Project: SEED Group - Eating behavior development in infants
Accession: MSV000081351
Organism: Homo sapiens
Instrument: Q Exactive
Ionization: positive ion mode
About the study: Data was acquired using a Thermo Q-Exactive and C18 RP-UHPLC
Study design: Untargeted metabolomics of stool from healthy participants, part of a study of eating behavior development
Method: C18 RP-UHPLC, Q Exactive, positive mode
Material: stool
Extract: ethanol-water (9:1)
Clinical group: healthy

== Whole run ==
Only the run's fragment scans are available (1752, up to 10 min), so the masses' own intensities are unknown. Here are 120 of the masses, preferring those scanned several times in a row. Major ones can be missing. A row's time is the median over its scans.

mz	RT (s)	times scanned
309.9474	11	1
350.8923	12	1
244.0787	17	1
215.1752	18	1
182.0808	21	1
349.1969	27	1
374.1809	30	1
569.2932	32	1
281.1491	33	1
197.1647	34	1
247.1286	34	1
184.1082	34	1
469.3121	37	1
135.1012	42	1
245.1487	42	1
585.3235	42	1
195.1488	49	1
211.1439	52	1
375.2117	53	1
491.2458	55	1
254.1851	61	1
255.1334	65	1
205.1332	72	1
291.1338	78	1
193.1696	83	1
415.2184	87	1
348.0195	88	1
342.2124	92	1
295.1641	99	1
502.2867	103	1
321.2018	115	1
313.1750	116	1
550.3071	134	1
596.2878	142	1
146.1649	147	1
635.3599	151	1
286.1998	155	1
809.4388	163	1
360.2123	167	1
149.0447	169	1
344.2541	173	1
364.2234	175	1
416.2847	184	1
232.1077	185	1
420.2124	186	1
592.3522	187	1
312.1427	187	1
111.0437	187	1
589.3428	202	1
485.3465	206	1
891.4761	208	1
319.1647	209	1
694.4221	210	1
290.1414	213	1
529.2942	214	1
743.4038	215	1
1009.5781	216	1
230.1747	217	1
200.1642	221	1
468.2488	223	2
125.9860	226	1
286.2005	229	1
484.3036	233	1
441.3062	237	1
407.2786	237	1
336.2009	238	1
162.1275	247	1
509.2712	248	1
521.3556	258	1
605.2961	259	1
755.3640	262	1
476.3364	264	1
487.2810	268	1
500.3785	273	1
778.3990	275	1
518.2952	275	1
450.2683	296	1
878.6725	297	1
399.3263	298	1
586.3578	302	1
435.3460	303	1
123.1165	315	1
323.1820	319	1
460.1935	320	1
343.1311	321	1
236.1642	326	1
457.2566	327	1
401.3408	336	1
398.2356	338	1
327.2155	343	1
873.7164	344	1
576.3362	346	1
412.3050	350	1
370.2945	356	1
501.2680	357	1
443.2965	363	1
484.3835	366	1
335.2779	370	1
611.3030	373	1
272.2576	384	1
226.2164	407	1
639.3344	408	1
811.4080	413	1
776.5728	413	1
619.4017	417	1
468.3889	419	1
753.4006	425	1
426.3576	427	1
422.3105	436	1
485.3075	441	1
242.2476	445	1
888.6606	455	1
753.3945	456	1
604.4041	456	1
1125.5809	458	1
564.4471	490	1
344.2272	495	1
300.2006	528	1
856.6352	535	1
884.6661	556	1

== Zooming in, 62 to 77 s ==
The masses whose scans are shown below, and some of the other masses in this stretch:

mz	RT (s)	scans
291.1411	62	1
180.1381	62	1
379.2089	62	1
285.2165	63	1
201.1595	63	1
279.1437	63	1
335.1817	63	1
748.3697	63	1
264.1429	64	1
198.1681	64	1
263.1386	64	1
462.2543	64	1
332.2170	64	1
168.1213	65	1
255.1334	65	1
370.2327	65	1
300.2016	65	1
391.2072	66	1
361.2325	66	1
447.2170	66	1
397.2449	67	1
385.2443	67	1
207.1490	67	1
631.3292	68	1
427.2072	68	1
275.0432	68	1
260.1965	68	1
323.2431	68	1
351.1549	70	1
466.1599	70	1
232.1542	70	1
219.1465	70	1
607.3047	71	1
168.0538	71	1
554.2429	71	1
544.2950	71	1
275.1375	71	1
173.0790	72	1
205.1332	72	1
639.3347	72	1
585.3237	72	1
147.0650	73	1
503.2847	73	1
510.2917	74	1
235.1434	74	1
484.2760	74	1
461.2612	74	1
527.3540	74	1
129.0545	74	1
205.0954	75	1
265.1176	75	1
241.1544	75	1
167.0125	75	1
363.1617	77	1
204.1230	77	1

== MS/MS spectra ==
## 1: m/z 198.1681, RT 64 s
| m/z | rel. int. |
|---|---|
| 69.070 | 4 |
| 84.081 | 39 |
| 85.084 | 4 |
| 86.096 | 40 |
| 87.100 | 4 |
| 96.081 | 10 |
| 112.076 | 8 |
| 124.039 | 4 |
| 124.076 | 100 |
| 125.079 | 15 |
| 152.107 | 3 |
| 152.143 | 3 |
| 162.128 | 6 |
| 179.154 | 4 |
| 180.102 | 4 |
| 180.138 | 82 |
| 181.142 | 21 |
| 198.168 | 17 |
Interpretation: Ion formula C11H21N2O+; adduct and structure open. The selected precursor is its M+1 isotope peak.

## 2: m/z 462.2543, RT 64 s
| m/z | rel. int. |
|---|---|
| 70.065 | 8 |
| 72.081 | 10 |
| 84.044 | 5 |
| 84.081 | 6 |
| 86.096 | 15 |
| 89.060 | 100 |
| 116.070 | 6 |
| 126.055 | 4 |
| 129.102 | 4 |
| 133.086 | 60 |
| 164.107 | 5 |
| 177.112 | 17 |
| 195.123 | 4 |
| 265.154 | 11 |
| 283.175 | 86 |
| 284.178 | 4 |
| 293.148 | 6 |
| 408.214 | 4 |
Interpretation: C18H40NO12+; most likely C18H36O12 as [M+NH4]+. No structure assigned. Likely class: Organooxygen compounds.
Assigned peaks:
89.060 C4H9O2+
133.086 C6H13O3+
164.107 C10H14NO+
177.112 C8H17O4+
195.123 C8H19O5+
283.175 C12H27O7+
Possible structures for C18H36O12 [M+NH4]+ (probability):
OCCOCCOCCOCCOCCOCCOC1OC(CO)C(O)C(O)C1O (in silico) (0.20)
other (0.80)

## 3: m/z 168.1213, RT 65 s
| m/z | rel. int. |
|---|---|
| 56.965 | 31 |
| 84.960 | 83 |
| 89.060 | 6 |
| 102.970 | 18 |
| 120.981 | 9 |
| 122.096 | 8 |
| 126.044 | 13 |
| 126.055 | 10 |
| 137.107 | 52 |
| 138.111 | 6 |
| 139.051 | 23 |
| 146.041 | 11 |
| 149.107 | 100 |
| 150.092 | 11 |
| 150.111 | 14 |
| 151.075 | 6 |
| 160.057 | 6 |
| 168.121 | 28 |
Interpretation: Best ion formula, uncertain: C9H15N2O+. The selected precursor is its M+1 isotope peak.

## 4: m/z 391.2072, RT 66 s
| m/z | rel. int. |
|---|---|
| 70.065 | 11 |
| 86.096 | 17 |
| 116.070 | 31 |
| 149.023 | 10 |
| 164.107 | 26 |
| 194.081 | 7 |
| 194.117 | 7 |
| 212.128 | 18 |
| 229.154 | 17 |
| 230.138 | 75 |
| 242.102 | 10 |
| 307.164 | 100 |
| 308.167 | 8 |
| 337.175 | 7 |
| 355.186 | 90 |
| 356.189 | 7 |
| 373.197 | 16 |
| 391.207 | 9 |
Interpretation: C17H31N2O8+; most likely C17H30N2O8 as [M+H]+. No structure assigned. Likely class: Carboxylic acids and derivatives.
Assigned peaks:
70.065 C4H8N+
86.096 C5H12N+
116.070 C5H10NO2+
149.023 C8H5O3+
164.107 C10H14NO+
194.081 C10H12NO3+
194.117 C11H16NO2+
212.128 C11H18NO3+
229.154 C11H21N2O3+
230.138 C11H20NO4+
242.102 C11H16NO5+
307.164 C16H23N2O4+
337.175 C17H25N2O5+ (3 H2O lost)
355.186 C17H27N2O6+ (2 H2O lost)
373.197 C17H29N2O7+ (H2O lost)
391.207 C17H31N2O8+ (precursor)
Possible structures for C17H30N2O8 [M+H]+ (probability):
CC(C)CC(NCC(=O)C(O)C(O)C(O)CO)C(=O)N1CCCC1C(=O)O (in silico) (0.15)
other (0.85)

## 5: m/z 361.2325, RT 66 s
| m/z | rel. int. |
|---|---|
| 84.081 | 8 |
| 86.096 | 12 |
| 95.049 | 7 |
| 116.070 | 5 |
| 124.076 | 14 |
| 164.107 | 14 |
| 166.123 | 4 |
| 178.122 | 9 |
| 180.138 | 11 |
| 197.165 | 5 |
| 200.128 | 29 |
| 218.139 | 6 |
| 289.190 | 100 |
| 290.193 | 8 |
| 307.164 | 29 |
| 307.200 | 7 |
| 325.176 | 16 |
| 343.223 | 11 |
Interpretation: Precursor loses H2O to 343.223. Tentative formulas, best first: C17H33N2O6+ 0.88. The first would be C17H32N2O6 as [M+H]+. If C17H33N2O6+: assigned product ions: 343.223 C17H31N2O5+, 307.200 C17H27N2O3+, 289.190 C17H25N2O2+, 218.139 C10H20NO4+, 200.128 C10H18NO3+, 197.165 C11H21N2O+, 180.138 C11H18NO+, 178.122 C11H16NO+, 166.123 C10H16NO+, 164.107 C10H14NO+, 124.076 C7H10NO+, 116.070 C5H10NO2+, 95.049 C6H7O+, 86.096 C5H12N+, 84.081 C5H10N+.

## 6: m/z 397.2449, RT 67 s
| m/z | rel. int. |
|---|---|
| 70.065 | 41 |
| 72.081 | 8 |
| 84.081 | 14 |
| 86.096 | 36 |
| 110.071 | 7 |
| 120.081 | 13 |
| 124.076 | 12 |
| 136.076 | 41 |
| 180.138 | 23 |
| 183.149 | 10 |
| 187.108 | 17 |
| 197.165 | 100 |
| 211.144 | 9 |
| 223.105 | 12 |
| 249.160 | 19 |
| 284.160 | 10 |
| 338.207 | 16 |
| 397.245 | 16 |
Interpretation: C19H33N4O5+; most likely C19H32N4O5 as [M+H]+. No structure assigned. Likely class: Polypeptides. A better scan would help confirm this.
Assigned peaks:
70.065 C4H8N+
72.081 C4H10N+
84.081 C5H10N+
86.096 C5H12N+
110.071 C5H8N3+
120.081 C8H10N+
124.076 C7H10NO+
136.076 C8H10NO+
180.138 C11H18NO+
183.149 C10H19N2O+
187.108 C8H15N2O3+
197.165 C11H21N2O+
211.144 C11H19N2O2+
249.160 C14H21N2O2+
284.160 C13H22N3O4+
338.207 C17H28N3O4+ (C2H5NO lost)
397.245 C19H33N4O5+ (precursor)
Possible structures for C19H32N4O5 [M+H]+ (probability):
CC(C)CC(NC(=O)C(C)N)C(=O)N1CCCC1C(=O)N1CCCC1C(=O)O (in silico) (0.07)
CCC(C)C(NC(=O)C(C)N)C(=O)N1CCCC1C(=O)N1CCCC1C(=O)O (in silico) (0.05)
other (0.88)

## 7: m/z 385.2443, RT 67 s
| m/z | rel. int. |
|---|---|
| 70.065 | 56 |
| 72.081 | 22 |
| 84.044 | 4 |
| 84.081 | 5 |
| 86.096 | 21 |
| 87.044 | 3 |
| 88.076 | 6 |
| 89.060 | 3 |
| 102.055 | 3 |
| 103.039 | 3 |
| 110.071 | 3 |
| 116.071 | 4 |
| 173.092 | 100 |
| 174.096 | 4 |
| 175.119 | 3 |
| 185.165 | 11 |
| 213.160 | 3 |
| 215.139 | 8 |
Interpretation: C18H33N4O5+; most likely C18H32N4O5 as [M+H]+. No structure assigned.
Assigned peaks:
70.065 C4H8N+
72.081 C4H10N+
84.081 C5H10N+
86.096 C5H12N+
88.076 C4H10NO+
116.071 C5H10NO2+
173.092 C7H13N2O3+
185.165 C10H21N2O+
215.139 C10H19N2O3+
Possible structures for C18H32N4O5 [M+H]+ (probability):
CC(C)CC(NC(=O)C(N)C(C)C)C(=O)N1CCCC1C(=O)NCC(=O)O (0.11)
CCC(C)C(NC(=O)C(N)C(C)C)C(=O)N1CCCC1C(=O)NCC(=O)O (in silico) (0.04)
other (0.85)

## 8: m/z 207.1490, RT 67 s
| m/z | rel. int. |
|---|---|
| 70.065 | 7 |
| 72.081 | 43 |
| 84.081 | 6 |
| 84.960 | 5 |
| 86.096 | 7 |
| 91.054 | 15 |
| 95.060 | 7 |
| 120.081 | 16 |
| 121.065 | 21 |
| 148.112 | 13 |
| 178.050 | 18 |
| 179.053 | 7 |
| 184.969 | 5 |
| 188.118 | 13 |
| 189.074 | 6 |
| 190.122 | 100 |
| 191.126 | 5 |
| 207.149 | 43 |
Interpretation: Ion formula C12H19N2O+; adduct and structure open. Likely class: Benzene and substituted derivatives.
Assigned peaks:
70.065 C4H8N+
72.081 C4H10N+
84.081 C5H10N+
86.096 C5H12N+
91.054 C7H7+
95.060 C5H7N2+
120.081 C8H10N+ (C4H9NO lost)
121.065 C8H9O+ (C4H10N2 lost)
148.112 C10H14N+ (C2H5NO lost)
190.122 C12H16NO+ (NH3 lost)
207.149 C12H19N2O+ (precursor)

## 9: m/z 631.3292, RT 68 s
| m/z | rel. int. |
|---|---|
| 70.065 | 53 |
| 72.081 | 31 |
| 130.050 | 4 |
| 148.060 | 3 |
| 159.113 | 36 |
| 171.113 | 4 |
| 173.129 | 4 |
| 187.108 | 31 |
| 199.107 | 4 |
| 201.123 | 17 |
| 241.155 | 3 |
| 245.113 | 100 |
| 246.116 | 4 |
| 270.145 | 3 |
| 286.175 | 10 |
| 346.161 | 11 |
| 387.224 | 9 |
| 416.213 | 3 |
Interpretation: C27H47N6O11+; most likely C27H46N6O11 as [M+H]+. No structure assigned.
Assigned peaks:
70.065 C4H8N+
72.081 C4H10N+
159.113 C7H15N2O2+
187.108 C8H15N2O3+
201.123 C9H17N2O3+
245.113 C10H17N2O5+
286.175 C13H24N3O4+
346.161 C14H24N3O7+

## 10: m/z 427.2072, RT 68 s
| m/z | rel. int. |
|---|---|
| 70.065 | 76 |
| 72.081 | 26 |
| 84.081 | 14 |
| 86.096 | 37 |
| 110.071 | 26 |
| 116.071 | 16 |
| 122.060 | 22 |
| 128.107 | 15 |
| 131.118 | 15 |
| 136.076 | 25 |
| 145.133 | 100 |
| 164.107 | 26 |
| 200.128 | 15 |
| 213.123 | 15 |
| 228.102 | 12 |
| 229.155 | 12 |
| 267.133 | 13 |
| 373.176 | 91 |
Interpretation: Best ion formula, uncertain: C20H31N2O8+. A better scan would help confirm this.
Assigned peaks:
70.065 C4H8N+
72.081 C4H10N+
84.081 C5H10N+
86.096 C5H12N+
116.071 C5H10NO2+
122.060 C7H8NO+
128.107 C7H14NO+
131.118 C6H15N2O+
136.076 C8H10NO+
145.133 C7H17N2O+
164.107 C10H14NO+
200.128 C10H18NO3+
213.123 C10H17N2O3+
228.102 C14H14NO2+
229.155 C11H21N2O3+
267.133 C13H19N2O4+
373.176 C20H25N2O5+ (3 H2O lost)

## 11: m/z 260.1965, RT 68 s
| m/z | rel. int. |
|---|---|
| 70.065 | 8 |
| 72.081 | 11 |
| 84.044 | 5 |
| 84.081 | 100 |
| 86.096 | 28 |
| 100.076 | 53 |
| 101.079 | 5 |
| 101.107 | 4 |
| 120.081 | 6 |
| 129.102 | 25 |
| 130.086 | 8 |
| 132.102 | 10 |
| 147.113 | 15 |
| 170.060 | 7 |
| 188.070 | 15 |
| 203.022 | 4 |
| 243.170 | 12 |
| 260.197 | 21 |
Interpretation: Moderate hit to Lysyl-Isoleucine, CCC(C)C(NC(=O)C(N)CCCCN)C(=O)O; C12H25N3O3 as [M+H]+. The formula is firmer than the structure. Ambiguous: H-Lys-Leu-OH (CC(C)CC(NC(=O)C(N)CCCCN)C(=O)O) fits too. Compound class: Organic acids and derivatives > Carboxylic acids and derivatives.
Assigned peaks:
70.065 C4H8N+
72.081 C4H10N+
84.044 C4H6NO+
84.081 C5H10N+
86.096 C5H12N+
101.107 C5H13N2+
129.102 C6H13N2O+
130.086 C6H12NO2+
132.102 C6H14NO2+
147.113 C6H15N2O2+
243.170 C12H23N2O3+ (NH3 lost)
260.197 C12H26N3O3+ (precursor)

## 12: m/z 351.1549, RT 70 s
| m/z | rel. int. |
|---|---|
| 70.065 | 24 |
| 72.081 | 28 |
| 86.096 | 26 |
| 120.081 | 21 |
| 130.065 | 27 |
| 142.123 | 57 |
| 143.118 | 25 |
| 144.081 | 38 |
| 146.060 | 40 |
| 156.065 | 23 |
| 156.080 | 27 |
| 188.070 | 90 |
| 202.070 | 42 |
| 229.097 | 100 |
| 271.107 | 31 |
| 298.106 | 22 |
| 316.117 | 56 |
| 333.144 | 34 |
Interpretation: C17H23N2O6+; most likely C17H22N2O6 as [M+H]+. No structure assigned.
Assigned peaks:
70.065 C4H8N+
72.081 C4H10N+
86.096 C5H12N+
120.081 C8H10N+
130.065 C9H8N+
142.123 C8H16NO+
143.118 C7H15N2O+
144.081 C10H10N+
146.060 C9H8NO+
156.065 C7H10NO3+
156.080 C11H10N+
188.070 C11H10NO2+
202.070 C8H12NO5+
229.097 C13H13N2O2+
271.107 C15H15N2O3+
316.117 C17H18NO5+ (H2O + NH3 lost)
333.144 C17H21N2O5+ (H2O lost)

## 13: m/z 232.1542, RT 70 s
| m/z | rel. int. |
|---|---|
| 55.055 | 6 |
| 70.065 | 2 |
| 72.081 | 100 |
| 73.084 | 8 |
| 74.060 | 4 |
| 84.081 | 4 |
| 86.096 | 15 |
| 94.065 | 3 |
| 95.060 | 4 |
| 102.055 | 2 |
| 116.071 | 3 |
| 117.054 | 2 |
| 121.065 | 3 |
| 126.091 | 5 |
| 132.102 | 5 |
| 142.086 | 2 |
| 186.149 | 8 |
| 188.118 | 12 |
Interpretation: Ion formula C11H22NO4+; adduct and structure open.
Assigned peaks:
55.055 C4H7+
72.081 C4H10N+
74.060 C3H8NO+
86.096 C5H12N+
126.091 C7H12NO+
132.102 C6H14NO2+
186.149 C10H20NO2+ (CH2O2 lost)

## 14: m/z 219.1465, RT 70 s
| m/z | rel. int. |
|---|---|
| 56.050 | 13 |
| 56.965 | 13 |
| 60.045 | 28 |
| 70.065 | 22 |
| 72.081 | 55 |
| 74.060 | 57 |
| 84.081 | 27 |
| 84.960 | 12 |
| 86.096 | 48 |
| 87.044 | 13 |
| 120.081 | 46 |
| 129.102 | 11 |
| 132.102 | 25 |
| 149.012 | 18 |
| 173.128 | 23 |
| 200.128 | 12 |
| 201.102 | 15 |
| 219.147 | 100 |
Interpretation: Ion formula C11H20N2NaO+; adduct and structure open. This ion alone may not settle the call.
Assigned peaks:
56.050 C3H6N+
60.045 C2H6NO+
70.065 C4H8N+
72.081 C4H10N+
74.060 C3H8NO+
84.081 C5H10N+
86.096 C5H12N+
120.081 C8H10N+
129.102 C6H13N2O+ (C5H7Na lost)
219.147 C11H20N2NaO+ (precursor)

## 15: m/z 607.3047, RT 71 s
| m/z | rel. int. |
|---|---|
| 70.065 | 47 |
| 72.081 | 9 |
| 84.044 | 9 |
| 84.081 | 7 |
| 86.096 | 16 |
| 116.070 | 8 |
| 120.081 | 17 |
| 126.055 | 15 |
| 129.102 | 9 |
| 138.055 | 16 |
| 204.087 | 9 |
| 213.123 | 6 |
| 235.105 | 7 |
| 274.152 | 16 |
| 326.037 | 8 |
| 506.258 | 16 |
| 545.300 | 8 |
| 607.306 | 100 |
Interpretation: C26H44N6NaO9+; most likely C26H44N6O9 as [M+Na]+. No structure assigned. Likely class: Polypeptides. This ion alone may not settle the call.
Assigned peaks:
70.065 C4H8N+
72.081 C4H10N+
84.044 C4H6NO+
84.081 C5H10N+
86.096 C5H12N+
116.070 C5H10NO2+
120.081 C8H10N+
126.055 C6H8NO2+
129.102 C6H13N2O+
138.055 C7H8NO2+
204.087 C8H14NO5+
213.123 C10H17N2O3+
235.105 C10H16N2NaO3+
274.152 C13H21N3NaO2+
607.306 C26H44N6NaO9+ (precursor)

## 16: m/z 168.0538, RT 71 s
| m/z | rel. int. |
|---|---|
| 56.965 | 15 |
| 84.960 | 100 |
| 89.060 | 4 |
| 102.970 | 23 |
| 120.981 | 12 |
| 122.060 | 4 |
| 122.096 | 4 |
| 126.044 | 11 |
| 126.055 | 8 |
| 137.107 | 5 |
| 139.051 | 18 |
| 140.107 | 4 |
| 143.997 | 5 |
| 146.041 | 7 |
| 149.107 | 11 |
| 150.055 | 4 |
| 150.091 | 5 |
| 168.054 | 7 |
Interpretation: Reads as metal adduct ion.

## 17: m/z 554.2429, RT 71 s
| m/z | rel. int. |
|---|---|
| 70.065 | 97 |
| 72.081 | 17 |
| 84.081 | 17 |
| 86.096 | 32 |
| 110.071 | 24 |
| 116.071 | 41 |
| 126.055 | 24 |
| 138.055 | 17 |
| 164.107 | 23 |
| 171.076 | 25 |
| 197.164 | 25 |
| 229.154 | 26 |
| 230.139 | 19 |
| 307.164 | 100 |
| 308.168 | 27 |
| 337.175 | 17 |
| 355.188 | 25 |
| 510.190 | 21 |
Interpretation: Precursor loses C12H20O10 to 230.139. Small ions: 171.076 C7H11N2O3+, 164.107 C10H14NO+, 138.055 C7H8NO2+, 126.055 C6H8NO2+, 116.071 C5H10NO2+, 110.071 C5H8N3+, 86.096 C5H12N+, 84.081 C5H10N+, 72.081 C4H10N+, 70.065 C4H8N+. Possible markers: 110.071 (histidine immonium), 86.096 (leucine or isoleucine immonium), 84.081 (lysine or pipecolate immonium).

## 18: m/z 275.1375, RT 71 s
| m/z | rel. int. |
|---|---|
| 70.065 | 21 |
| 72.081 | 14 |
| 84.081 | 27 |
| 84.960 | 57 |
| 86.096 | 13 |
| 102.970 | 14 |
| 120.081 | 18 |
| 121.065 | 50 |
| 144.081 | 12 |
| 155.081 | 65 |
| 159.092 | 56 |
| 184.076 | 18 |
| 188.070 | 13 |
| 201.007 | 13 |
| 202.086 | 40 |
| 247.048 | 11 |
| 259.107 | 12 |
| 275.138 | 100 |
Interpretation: C15H19N2O3+; most likely C15H18N2O3 as [M+H]+. No structure assigned. A better scan would help confirm this.
Assigned peaks:
70.065 C4H8N+
72.081 C4H10N+
84.081 C5H10N+
86.096 C5H12N+
120.081 C8H10N+
121.065 C8H9O+
144.081 C10H10N+
155.081 C7H11N2O2+
159.092 C10H11N2+
184.076 C12H10NO+ (C3H9NO2 lost)
188.070 C11H10NO2+ (C4H9NO lost)
202.086 C12H12NO2+ (C3H7NO lost)
259.107 C14H15N2O3+ (CH4 lost)
275.138 C15H19N2O3+ (precursor)

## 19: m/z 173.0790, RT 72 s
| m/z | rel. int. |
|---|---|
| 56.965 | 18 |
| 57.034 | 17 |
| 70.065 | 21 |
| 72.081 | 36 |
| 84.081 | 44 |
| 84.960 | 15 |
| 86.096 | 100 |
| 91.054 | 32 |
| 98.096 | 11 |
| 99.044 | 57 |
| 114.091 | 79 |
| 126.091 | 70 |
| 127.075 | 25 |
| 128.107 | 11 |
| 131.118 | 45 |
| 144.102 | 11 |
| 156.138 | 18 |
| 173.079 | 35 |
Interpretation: Small ions: 127.075 C7H11O2+, 99.044 C5H7O2+, 70.065 C4H8N+. Possible markers: 70.065 (proline immonium).

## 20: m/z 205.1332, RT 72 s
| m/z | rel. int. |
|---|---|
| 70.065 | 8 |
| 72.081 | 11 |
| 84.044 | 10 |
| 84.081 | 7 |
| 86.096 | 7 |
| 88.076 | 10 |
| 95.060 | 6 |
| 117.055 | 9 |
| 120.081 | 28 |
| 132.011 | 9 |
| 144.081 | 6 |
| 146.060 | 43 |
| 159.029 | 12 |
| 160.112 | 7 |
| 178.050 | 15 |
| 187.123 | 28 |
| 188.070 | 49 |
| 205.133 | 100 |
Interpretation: Ion formula C12H17N2O+; adduct and structure open. Likely class: Indoles and derivatives.
Assigned peaks:
70.065 C4H8N+
72.081 C4H10N+
84.044 C4H6NO+
84.081 C5H10N+
86.096 C5H12N+
88.076 C4H10NO+
95.060 C5H7N2+
120.081 C8H10N+ (C4H7NO lost)
144.081 C10H10N+ (C2H7NO lost)
146.060 C9H8NO+ (C3H9N lost)
160.112 C11H14N+ (CH3NO lost)
187.123 C12H15N2+ (H2O lost)
205.133 C12H17N2O+ (precursor)

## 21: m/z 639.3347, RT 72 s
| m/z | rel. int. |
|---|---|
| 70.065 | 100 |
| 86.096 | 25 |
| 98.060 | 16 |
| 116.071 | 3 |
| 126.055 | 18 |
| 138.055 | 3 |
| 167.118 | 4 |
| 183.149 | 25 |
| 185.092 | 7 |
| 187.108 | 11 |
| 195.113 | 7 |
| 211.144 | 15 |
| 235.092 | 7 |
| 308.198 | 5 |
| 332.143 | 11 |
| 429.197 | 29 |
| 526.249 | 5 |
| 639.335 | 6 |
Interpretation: Small ions: 126.055 C6H8NO2+, 98.060 C5H8NO+, 86.096 C5H12N+, 70.065 C4H8N+. Possible markers: 86.096 (leucine or isoleucine immonium), 70.065 (proline immonium).

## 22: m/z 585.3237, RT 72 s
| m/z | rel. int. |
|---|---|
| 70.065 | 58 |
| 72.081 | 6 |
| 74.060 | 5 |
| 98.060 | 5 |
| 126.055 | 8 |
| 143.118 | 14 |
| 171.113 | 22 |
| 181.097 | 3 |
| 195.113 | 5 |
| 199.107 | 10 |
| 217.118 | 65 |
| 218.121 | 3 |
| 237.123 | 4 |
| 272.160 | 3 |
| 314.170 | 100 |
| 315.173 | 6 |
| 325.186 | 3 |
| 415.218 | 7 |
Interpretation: Comes out with scan 15, and the two masses fit one molecule, C26H44N6O9, as [M+Na]+ there and [M+H]+ here. So this ion is probably C26H45N6O9+.
Assigned peaks:
70.065 C4H8N+
72.081 C4H10N+
74.060 C3H8NO+
98.060 C5H8NO+
126.055 C6H8NO2+
143.118 C7H15N2O+
171.113 C8H15N2O2+
195.113 C10H15N2O2+
199.107 C9H15N2O3+
217.118 C9H17N2O4+
314.170 C14H24N3O5+
415.218 C18H31N4O7+

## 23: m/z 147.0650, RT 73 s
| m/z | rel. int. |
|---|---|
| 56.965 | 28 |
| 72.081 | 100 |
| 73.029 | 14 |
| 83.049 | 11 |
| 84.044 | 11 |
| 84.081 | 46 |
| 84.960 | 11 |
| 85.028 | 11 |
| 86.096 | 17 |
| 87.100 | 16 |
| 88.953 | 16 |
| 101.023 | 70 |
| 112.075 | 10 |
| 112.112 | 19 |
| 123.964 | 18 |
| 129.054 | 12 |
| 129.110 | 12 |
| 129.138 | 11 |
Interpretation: Precursor loses H2O to 129.054, C2H6O to 101.023, CH2O2 + H2O to 83.049. Small ions: 129.054 C6H9O3+, 112.075 C6H10NO+, 101.023 C4H5O3+, 85.028 C4H5O2+, 84.081 C5H10N+, 84.044 C4H6NO+, 83.049 C5H7O+, 73.029 C3H5O2+. Possible markers: 84.081 (lysine or pipecolate immonium).

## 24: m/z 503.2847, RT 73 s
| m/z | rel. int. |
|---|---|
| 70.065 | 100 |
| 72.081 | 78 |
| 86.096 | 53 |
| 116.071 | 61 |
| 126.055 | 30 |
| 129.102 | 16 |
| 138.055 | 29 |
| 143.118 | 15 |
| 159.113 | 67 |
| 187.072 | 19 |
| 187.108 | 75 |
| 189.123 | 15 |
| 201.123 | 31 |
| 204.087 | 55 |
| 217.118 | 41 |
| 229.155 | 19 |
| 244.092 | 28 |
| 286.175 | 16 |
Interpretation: Small ions: 159.113 C7H15N2O2+, 143.118 C7H15N2O+, 138.055 C7H8NO2+, 129.102 C6H13N2O+, 126.055 C6H8NO2+, 116.071 C5H10NO2+, 86.096 C5H12N+, 72.081 C4H10N+, 70.065 C4H8N+. Possible markers: 86.096 (leucine or isoleucine immonium), 70.065 (proline immonium).

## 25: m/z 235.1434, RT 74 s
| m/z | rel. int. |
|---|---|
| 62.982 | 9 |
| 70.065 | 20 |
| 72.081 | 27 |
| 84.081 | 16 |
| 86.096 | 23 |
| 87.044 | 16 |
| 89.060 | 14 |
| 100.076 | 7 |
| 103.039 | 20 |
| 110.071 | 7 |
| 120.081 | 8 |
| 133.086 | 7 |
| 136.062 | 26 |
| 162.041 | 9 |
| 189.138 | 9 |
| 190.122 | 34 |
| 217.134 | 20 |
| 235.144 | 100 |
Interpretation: Best ion formula, uncertain: C13H19N2O2+.
Assigned peaks:
70.065 C4H8N+
72.081 C4H10N+
84.081 C5H10N+
86.096 C5H12N+
87.044 C4H7O2+
100.076 C5H10NO+
120.081 C8H10N+
189.138 C12H17N2+ (CH2O2 lost)
190.122 C12H16NO+ (CH3NO lost)
217.134 C13H17N2O+ (H2O lost)
235.144 C13H19N2O2+ (precursor)

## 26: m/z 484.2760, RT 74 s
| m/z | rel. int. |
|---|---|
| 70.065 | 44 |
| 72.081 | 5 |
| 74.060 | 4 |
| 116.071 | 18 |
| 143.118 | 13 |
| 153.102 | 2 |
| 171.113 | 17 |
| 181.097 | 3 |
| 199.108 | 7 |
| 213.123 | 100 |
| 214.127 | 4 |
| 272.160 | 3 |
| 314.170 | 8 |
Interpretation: C22H38N5O7+; most likely C22H37N5O7 as [M+H]+. No structure assigned.
Assigned peaks:
70.065 C4H8N+
72.081 C4H10N+
116.071 C5H10NO2+
143.118 C7H15N2O+
171.113 C8H15N2O2+
199.108 C9H15N2O3+
213.123 C10H17N2O3+
314.170 C14H24N3O5+
Possible structures for C22H37N5O7 [M+H]+ (probability):
CC(N)C(=O)NC(C(=O)NC(C(=O)N1CCCC1C(=O)N1CCCC1C(=O)O)C(C)O)C(C)C (in silico) (0.16)
other (0.84)

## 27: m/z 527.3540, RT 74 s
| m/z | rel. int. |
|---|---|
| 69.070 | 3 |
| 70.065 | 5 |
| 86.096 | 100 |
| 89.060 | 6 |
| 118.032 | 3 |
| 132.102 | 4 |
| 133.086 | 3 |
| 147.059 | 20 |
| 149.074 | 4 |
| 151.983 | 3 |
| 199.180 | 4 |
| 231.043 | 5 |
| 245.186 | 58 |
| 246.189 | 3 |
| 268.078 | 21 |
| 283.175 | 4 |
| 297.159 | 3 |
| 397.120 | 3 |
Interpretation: Small ions: 89.060 C4H9O2+, 86.096 C5H12N+, 70.065 C4H8N+. Possible markers: 86.096 (leucine or isoleucine immonium).

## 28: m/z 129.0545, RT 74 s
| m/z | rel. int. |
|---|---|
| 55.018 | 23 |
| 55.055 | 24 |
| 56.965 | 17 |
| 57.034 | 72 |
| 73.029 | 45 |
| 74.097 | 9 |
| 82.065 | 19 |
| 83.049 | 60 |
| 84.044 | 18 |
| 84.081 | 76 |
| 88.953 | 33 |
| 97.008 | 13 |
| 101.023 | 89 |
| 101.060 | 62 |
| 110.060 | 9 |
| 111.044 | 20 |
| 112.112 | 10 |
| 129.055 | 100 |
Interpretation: Precursor loses CO to 101.060, C2H4 to 101.023, CH2O2 to 83.049, C2H2O3 to 55.055. Small ions: 111.044 C6H7O2+, 101.060 C5H9O2+, 101.023 C4H5O3+, 84.044 C4H6NO+, 83.049 C5H7O+, 73.029 C3H5O2+, 57.034 C3H5O+, 55.055 C4H7+, 55.018 C3H3O+. Possible markers: 84.044 (glutamate or glutamine fragment).

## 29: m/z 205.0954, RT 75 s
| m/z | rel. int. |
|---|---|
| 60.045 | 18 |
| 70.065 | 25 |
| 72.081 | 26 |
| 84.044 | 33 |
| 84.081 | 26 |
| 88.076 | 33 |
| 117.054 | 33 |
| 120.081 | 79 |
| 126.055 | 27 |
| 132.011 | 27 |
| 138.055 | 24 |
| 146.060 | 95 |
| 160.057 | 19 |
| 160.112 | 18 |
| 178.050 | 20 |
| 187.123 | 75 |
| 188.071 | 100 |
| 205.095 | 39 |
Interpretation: Small ions: 126.055 C6H8NO2+, 120.081 C8H10N+, 88.076 C4H10NO+, 84.081 C5H10N+, 84.044 C4H6NO+, 72.081 C4H10N+, 70.065 C4H8N+, 60.045 C2H6NO+. Possible markers: 120.081 (phenylalanine immonium), 84.081 (lysine or pipecolate immonium), 84.044 (glutamate or glutamine fragment).

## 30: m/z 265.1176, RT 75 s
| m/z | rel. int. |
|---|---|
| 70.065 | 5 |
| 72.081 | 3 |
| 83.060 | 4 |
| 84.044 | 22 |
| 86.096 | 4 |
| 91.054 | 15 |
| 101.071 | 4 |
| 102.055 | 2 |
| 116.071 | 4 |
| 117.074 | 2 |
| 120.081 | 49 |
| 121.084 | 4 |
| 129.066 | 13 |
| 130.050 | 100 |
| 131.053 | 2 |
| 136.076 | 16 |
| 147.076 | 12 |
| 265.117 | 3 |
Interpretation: Tentative: Phenylacetylglutamine (C13H16N2O4, [M+H]+), NC(=O)CCC(NC(=O)Cc1ccccc1)C(=O)O, or a close isomer.
Assigned peaks:
83.060 C4H7N2+
84.044 C4H6NO+
91.054 C7H7+
101.071 C4H9N2O+
102.055 C4H8NO2+
129.066 C5H9N2O2+
130.050 C5H8NO3+
136.076 C8H10NO+
147.076 C5H11N2O3+
265.117 C13H17N2O4+ (precursor)

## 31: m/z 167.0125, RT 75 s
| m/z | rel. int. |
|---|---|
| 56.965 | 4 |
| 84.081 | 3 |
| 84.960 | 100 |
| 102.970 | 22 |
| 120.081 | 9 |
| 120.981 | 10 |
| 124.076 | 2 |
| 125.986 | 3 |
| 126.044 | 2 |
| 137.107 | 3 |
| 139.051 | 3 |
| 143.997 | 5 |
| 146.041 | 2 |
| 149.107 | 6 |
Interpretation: Likely calcium adduct ion: CaC5H7N2O2+.

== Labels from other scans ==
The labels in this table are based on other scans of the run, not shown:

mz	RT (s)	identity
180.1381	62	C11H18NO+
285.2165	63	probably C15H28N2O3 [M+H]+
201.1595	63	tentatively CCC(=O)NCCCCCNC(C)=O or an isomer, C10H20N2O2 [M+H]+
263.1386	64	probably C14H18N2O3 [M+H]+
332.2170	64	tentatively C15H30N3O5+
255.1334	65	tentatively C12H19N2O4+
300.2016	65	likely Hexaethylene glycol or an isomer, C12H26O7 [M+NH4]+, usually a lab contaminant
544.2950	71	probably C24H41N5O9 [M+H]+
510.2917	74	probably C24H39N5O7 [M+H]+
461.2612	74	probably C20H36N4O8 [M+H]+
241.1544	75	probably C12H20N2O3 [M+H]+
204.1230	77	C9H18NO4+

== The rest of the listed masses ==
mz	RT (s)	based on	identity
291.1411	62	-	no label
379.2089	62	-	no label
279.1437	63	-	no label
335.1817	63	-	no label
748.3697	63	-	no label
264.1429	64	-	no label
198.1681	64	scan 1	perhaps an isotope peak of C11H21N2O+
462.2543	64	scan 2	probably C18H36O12 [M+NH4]+
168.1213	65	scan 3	perhaps an isotope peak of C9H15N2O+
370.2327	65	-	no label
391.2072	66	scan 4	probably C17H30N2O8 [M+H]+
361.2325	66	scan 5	no label
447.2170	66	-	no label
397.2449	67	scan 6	probably C19H32N4O5 [M+H]+
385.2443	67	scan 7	probably C18H32N4O5 [M+H]+
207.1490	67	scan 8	C12H19N2O+
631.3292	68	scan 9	probably C27H46N6O11 [M+H]+
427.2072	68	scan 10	tentatively C20H31N2O8+
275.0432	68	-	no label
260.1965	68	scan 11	tentatively Lysyl-Isoleucine or an isomer, C12H25N3O3 [M+H]+
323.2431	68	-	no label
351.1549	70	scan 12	probably C17H22N2O6 [M+H]+
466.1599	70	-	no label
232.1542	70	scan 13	C11H22NO4+
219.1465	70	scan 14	probably C11H20N2NaO+
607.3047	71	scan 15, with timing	probably [M+Na]+ of the molecule that gives 585.3237 (C26H44N6O9)
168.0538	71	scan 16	probably a metal adduct ion
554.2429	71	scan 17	no label
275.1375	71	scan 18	probably C15H18N2O3 [M+H]+
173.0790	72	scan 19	no label
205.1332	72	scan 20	C12H17N2O+
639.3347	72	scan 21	no label
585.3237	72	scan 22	probably C26H44N6O9 [M+H]+
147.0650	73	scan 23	no label
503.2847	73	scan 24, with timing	probably [2M+Na]+ of the molecule that gives 241.1544 (C12H20N2O3)
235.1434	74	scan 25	tentatively C13H19N2O2+
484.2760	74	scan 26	probably C22H37N5O7 [M+H]+
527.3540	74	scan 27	no label
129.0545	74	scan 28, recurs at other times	no label (perhaps background, or a peak's tail)
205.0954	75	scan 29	no label
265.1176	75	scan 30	tentatively Phenylacetylglutamine or an isomer, C13H16N2O4 [M+H]+
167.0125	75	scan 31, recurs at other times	probably a calcium adduct ion (perhaps background, or a peak's tail)
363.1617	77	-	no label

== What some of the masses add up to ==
- At 72 s, 2 masses probably come from one molecule, C26H44N6O9: 585.3237 [M+H]+ and 607.3047 [M+Na]+.
- At 75 s, 2 masses probably come from one molecule, C12H20N2O3: 241.1544 [M+H]+ and 503.2847 [2M+Na]+.